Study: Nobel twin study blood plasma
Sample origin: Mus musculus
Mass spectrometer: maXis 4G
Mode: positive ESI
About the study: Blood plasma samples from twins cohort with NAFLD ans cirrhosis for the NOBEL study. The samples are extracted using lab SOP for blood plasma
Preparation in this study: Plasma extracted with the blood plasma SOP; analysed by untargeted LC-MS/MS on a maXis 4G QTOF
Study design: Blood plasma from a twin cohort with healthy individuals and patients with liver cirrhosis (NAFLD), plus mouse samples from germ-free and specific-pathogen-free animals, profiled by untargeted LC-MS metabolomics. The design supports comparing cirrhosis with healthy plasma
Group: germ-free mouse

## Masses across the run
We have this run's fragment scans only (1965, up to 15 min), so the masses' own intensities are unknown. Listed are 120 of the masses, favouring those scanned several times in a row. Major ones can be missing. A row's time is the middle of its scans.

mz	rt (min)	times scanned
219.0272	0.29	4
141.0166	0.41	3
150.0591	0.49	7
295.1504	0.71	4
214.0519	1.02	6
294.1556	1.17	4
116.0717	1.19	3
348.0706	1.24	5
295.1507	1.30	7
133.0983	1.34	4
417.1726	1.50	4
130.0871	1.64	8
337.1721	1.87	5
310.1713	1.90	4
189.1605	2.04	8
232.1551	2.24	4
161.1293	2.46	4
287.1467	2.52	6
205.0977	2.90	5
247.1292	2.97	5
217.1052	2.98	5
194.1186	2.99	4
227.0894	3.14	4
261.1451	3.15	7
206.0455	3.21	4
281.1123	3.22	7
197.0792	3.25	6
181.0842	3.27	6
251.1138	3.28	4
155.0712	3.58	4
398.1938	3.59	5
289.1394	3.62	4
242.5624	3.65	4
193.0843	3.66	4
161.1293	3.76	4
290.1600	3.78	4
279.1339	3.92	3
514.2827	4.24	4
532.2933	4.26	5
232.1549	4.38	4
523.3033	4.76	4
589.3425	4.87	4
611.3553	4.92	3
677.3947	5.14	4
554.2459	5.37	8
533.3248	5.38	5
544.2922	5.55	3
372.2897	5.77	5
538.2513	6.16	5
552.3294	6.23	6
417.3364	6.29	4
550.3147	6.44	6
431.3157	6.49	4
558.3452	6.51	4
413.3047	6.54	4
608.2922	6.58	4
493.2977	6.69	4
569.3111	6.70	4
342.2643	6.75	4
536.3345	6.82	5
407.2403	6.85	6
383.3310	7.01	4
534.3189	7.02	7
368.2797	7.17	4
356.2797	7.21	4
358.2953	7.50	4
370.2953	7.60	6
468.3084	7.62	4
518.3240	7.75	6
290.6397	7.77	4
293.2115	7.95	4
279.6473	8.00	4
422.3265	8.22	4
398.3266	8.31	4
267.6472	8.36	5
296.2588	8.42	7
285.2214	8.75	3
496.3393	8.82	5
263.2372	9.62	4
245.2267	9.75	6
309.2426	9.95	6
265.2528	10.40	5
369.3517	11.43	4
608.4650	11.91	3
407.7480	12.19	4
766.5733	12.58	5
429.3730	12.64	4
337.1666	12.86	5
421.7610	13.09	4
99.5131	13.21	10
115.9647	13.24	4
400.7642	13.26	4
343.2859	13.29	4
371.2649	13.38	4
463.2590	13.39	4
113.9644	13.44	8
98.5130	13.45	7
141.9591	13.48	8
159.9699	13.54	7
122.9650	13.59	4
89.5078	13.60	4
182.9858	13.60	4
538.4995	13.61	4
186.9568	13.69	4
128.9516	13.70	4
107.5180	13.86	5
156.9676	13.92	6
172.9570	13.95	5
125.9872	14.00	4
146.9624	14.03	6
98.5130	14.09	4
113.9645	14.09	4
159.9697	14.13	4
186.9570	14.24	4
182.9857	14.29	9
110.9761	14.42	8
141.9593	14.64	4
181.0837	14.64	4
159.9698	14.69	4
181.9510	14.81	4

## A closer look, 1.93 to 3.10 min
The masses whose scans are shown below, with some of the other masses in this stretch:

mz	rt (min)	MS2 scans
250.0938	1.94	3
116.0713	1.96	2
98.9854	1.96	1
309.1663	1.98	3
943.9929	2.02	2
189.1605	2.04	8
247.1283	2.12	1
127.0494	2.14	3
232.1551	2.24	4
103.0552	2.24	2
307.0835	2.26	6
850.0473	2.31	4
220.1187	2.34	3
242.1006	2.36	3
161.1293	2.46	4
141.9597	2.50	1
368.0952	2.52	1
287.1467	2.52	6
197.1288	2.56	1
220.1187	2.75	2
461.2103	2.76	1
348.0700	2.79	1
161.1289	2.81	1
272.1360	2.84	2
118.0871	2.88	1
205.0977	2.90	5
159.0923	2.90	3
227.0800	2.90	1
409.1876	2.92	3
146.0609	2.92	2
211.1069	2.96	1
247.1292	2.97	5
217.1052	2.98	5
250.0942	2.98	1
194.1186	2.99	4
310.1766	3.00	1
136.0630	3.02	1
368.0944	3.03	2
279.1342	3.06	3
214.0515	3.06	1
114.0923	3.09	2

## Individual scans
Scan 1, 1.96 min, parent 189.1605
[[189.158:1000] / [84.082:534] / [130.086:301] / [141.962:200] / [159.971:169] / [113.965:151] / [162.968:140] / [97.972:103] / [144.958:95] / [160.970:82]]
By mass alone: 84.082 C5H10N+.

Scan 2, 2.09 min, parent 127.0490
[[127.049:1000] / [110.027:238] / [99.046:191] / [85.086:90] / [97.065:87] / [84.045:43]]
By mass alone: 84.045 C4H6NO+.

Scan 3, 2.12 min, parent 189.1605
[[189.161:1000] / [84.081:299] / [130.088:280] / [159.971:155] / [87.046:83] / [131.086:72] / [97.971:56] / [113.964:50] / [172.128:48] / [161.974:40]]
Ion formula probably C9H21N2O2+. A better scan would help confirm this.

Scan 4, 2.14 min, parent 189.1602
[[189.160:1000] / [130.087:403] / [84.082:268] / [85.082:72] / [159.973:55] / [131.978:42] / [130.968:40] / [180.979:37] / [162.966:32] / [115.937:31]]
Ion formula C9H21N2O2+; adduct and structure open. A better scan would help confirm this. Confidence 0.90.
Annotated peaks: 189.160 precursor | 130.087 C6H12NO2+ (C3H9N lost) | 84.082 C5H10N+

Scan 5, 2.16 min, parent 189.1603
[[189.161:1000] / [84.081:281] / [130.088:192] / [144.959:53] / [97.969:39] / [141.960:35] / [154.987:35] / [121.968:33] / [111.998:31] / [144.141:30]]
Ion formula probably C9H21N2O2+. A better scan would help confirm this. Confidence 0.89.
Annotated peaks: 189.161 precursor | 130.088 C6H12NO2+ (C3H9N lost) | 84.081 C5H10N+

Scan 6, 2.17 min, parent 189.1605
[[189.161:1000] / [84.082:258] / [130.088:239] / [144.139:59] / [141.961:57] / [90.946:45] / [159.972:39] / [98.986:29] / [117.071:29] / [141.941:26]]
Ion formula C9H21N2O2+; adduct and structure open. A better scan would help confirm this.

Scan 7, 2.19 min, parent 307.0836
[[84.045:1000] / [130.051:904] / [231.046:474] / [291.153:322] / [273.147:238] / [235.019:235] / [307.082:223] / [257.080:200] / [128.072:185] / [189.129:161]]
By mass alone: 128.072 C6H10NO2+, 84.045 C4H6NO+. Formula candidates: C15H16ClN2O3+ 0.17.

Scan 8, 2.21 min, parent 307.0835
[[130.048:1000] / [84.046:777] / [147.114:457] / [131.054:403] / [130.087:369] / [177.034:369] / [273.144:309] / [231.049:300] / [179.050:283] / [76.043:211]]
No confident match or formula.

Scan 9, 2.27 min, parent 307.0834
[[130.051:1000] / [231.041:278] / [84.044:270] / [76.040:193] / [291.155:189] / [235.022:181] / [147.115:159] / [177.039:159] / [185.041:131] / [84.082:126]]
By mass alone: 84.044 C4H6NO+, 76.040 C2H6NO2+.

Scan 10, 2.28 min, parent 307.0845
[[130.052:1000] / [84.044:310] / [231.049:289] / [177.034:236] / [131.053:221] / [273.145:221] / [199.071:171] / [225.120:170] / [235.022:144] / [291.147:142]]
Ion formula probably C13H15N4O3S+. A better scan would help confirm this.

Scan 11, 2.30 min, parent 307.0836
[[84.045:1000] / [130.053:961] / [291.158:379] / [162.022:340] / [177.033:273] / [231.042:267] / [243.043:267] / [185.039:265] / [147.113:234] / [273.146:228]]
By mass alone: 84.045 C4H6NO+.

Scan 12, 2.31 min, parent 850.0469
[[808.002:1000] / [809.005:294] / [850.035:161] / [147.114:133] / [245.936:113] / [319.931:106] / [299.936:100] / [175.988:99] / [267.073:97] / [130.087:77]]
Neutral losses: C3H6 to 808.002. By mass alone: 130.087 C6H12NO2+.

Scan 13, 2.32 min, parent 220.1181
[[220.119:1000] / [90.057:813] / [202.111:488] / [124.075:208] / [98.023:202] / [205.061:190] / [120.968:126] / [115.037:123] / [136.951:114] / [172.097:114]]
Ion formula C9H18NO5+; adduct and structure open.

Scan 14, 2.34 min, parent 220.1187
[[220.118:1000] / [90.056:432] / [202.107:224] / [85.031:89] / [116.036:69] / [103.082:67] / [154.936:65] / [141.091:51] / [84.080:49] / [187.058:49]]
[M+H]+ of C9H17NO5; best candidate, uncertain: pantothenic acid, CC(C)(CO)C(O)C(=O)NCCC(=O)O.

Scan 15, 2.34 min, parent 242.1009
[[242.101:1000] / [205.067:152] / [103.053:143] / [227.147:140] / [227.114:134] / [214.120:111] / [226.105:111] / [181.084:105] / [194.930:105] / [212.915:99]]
Elutes with scan 14, and the two masses fit one molecule, C9H17NO5, as [M+H]+ there and [M+Na]+ here. The ion is then C9H17NNaO5+.

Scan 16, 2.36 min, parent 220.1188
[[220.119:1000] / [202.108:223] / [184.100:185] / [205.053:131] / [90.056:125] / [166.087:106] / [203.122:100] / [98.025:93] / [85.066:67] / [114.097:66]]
[M+H]+ of C9H17NO5; best candidate, uncertain: pantothenic acid, CC(C)(CO)C(O)C(=O)NCCC(=O)O.

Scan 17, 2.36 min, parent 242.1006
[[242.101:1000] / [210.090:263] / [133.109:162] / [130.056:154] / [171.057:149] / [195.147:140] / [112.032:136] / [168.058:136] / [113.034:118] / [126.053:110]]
Elutes with scan 14, and together they fit one molecule, C9H17NO5, as [M+H]+ there and [M+Na]+ here. That would make the ion C9H17NNaO5+.

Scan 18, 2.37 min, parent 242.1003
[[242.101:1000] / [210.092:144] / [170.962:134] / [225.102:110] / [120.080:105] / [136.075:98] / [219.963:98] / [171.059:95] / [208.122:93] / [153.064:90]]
Appears at about the same time as scan 14, and the two masses fit one molecule, C9H17NO5, as [M+H]+ there and [M+Na]+ here. The ion is then C9H17NNaO5+.

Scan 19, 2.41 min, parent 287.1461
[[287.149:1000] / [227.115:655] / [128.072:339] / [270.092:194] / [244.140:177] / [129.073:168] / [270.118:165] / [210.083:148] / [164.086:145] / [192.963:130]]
No confident match or formula.

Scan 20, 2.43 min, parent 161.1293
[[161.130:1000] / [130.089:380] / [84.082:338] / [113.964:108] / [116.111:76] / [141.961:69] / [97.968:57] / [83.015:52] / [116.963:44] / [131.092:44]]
Ion formula probably C7H17N2O2+. A better scan would help confirm this.

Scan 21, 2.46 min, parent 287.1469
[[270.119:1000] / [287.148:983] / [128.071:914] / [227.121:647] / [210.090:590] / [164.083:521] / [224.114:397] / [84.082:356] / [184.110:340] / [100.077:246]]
By mass alone: 84.082 C5H10N+.

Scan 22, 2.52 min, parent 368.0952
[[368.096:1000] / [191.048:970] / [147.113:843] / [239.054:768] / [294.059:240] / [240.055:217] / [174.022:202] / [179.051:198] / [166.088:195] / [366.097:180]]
Neutral losses: C5H7NO3 to 239.054. By mass alone: 147.113 C6H15N2O2+. Formula candidates: C16H17F2N3O3P+ 0.38.

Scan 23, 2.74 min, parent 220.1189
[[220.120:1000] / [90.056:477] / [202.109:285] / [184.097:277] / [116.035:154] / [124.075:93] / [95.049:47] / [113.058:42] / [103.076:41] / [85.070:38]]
pantothenic acid, CC(C)(CO)C(O)C(=O)NCCC(=O)O; C9H17NO5, [M+H]+. No standard was run. Confidence 0.91.
Structure candidates for C9H17NO5 [M+H]+, most likely first: 91% pantothenic acid, CC(C)(CO)C(O)C(=O)NCCC(=O)O | 9% other
Annotated peaks: 220.120 precursor | 202.109 C9H16NO4+ (H2O lost) | 184.097 C9H14NO3+ (2 H2O lost) | 124.075 C7H10NO+ | 116.035 C4H6NO3+ from *C(=O)NCCC(=O)O | 103.076 C5H11O2+ from *C(O)C(C)(C)CO | 90.056 C3H8NO2+

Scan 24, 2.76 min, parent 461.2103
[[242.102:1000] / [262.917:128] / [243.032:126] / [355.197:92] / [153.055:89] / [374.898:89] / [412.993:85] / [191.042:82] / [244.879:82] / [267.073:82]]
Elutes with scan 23, and together they fit one molecule, C9H17NO5, as [M+H]+ there and [2M+Na]+ here. [2M+Na]+ of C9H17NO5, probably pantothenic acid, CC(C)(CO)C(O)C(=O)NCCC(=O)O. Another ion of the same compound would help confirm this. Confidence 0.87.
Annotated peaks: 355.197 C15H31O9+ | 267.073 C9H15O9+ | 242.102 C9H17NNaO5+ | 153.055 C8H9O3+

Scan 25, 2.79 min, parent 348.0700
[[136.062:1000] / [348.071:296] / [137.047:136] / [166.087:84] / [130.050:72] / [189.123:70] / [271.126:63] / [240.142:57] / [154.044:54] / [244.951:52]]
Tentatively adenosine 5'-monophosphate, Nc1ncnc2c1ncn2C1OC(COP(=O)(O)O)C(O)C1O or a related isomer (C10H14N5O7P, [M+H]+). Confidence 0.65.
Annotated peaks: 348.071 precursor | 137.047 C5H5N4O+ | 130.050 C5H8NO3+

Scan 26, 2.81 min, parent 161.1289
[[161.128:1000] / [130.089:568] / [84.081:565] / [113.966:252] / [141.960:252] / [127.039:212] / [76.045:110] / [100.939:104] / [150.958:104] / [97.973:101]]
Ion formula probably C7H17N2O2+. The call may need more than this one scan.

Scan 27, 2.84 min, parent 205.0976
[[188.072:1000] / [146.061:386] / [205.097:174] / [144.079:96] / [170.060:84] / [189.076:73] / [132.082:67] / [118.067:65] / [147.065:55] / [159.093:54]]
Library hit: Tryptophan; C11H12N2O2; [M+H]+; NC(Cc1c[nH]c2ccccc12)C(=O)O. Ambiguous: O=C(O)CNCc1c[nH]c2ccccc12 fits too.
Annotated peaks: 205.097 precursor | 188.072 C11H10NO2+ (NH3 lost) | 159.093 C10H11N2+ (CH2O2 lost) | 146.061 C9H8NO+ (C2H5NO lost) | 132.082 C9H10N+ (C2H3NO2 lost)

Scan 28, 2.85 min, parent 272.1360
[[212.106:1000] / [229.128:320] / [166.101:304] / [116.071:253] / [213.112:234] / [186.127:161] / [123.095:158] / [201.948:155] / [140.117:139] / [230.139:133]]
By mass alone: 116.071 C5H10NO2+.

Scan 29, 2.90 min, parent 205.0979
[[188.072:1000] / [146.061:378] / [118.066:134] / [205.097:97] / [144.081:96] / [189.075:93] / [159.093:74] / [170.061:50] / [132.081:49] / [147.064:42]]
Putatively Tryptophan (C11H12N2O2, [M+H]+): NC(Cc1c[nH]c2ccccc12)C(=O)O Could also be O=C(O)CNCc1c[nH]c2ccccc12.
Annotated peaks: 205.097 precursor | 188.072 C11H10NO2+ (NH3 lost) | 170.061 C11H8NO+ (H2O + NH3 lost) | 159.093 C10H11N2+ (CH2O2 lost) | 146.061 C9H8NO+ (C2H5NO lost) | 144.081 C10H10N+ (CH3NO2 lost) | 132.081 C9H10N+ (C2H3NO2 lost) | 118.066 C8H8N+ (C3H5NO2 lost)

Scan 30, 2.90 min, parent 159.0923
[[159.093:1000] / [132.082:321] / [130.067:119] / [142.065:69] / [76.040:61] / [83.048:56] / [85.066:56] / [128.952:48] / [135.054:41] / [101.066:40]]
Ion formula C10H11N2+; adduct and structure open. A better scan would help confirm this.

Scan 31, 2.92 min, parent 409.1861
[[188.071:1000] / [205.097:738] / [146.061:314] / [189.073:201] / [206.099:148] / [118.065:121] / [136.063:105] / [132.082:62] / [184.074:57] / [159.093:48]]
Elutes with scan 27, and the two masses fit one molecule, C11H12N2O2, as [M+H]+ there and [2M+H]+ here. So this ion is probably C22H25N4O4+.
Annotated peaks: 188.071 C9H8N4O+• | 159.093 C10H11N2+ | 146.061 C9H8NO+ | 132.082 C9H10N+ | 118.065 C8H8N+

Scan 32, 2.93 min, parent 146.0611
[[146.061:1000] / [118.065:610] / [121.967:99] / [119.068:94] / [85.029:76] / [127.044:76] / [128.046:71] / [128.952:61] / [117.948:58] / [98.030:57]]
Not annotated.

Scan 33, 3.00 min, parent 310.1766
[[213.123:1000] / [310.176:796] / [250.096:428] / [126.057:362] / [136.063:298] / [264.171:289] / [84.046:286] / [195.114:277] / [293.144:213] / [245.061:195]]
By mass alone: 84.046 C4H6NO+.

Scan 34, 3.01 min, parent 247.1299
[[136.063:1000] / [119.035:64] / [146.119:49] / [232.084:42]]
Ion formula probably C10H19N2O5+. A better scan would help confirm this. Confidence 0.84.
Annotated peaks: 146.119 C7H16NO2+ | 136.063 C7H8N2O+• | 119.035 C4H7O4+

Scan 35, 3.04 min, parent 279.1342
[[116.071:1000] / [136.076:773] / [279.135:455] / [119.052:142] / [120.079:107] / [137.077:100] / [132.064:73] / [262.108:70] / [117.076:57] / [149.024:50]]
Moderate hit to tyrosyl-proline, NC(Cc1ccc(O)cc1)C(=O)N1CCCC1C(=O)O; C14H18N2O4 as [M+H]+. The formula is firmer than the structure.
Annotated peaks: 279.135 precursor | 262.108 C14H16NO4+ (NH3 lost) | 149.024 C8H5O3+ | 136.076 C8H10NO+ | 116.071 C5H10NO2+

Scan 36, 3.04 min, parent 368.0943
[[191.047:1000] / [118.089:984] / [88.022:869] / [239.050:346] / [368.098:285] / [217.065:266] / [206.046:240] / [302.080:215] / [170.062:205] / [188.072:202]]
Unknown.

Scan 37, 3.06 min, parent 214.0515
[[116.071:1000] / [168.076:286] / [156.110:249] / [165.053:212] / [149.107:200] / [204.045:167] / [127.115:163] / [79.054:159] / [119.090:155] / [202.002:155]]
Ion formula probably C7H13NNaO3S+. Another ion of the same compound would help confirm this.

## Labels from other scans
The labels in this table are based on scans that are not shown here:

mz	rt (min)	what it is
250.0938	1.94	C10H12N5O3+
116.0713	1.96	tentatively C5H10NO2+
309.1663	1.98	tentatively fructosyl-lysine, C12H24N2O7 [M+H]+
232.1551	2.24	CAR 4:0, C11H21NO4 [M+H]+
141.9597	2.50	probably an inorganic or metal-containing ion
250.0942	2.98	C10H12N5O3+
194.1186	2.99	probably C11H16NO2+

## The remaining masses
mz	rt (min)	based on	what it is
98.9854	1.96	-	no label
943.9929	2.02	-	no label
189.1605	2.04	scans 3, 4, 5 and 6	tentatively C9H21N2O2+
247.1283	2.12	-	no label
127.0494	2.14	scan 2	no label
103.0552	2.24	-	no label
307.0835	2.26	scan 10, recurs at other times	tentatively C13H15N4O3S+ (perhaps background, or a peak's tail)
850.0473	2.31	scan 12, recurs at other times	no label (perhaps background, or a peak's tail)
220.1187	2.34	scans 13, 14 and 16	tentatively pantothenic acid, C9H17NO5 [M+H]+
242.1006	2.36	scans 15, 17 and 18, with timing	probably [M+Na]+ of the molecule that gives 220.1187 (tentatively pantothenic acid)
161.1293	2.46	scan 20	tentatively C7H17N2O2+
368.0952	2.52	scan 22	no label
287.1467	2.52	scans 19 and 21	no label
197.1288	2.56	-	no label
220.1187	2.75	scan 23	pantothenic acid, C9H17NO5 [M+H]+
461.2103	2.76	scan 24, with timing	probably [2M+Na]+ of the molecule that gives 220.1187 (pantothenic acid)
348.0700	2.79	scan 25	tentatively adenosine 5'-monophosphate or an isomer, C10H14N5O7P [M+H]+
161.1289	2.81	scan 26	tentatively C7H17N2O2+
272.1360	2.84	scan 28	no label
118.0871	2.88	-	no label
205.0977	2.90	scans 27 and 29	putatively Tryptophan or an isomer, C11H12N2O2 [M+H]+
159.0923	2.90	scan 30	probably C10H11N2+
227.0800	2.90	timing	probably [M+Na]+ of the molecule that gives 205.0977 (putatively Tryptophan or an isomer)
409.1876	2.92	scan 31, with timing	probably [2M+H]+ of the molecule that gives 205.0977 (putatively Tryptophan or an isomer)
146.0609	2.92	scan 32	no label
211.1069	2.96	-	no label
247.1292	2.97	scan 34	tentatively C10H19N2O5+
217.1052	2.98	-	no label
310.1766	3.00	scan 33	no label
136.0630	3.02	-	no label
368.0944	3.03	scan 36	no label
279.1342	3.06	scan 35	tentatively tyrosyl-proline or an isomer, C14H18N2O4 [M+H]+
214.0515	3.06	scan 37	tentatively C7H13NNaO3S+
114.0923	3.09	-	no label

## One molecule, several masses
- At 2.34 min, 2 masses probably come from one molecule, tentatively pantothenic acid (C9H17NO5): 220.1187 [M+H]+ and 242.1006 [M+Na]+.
- At 2.75 min, 2 masses probably come from one molecule, pantothenic acid (C9H17NO5): 220.1187 [M+H]+ and 461.2103 [2M+Na]+.
- At 2.90 min, 3 masses probably come from one molecule, putatively Tryptophan or an isomer (C11H12N2O2): 205.0977 [M+H]+, 227.0800 [M+Na]+ and 409.1876 [2M+H]+.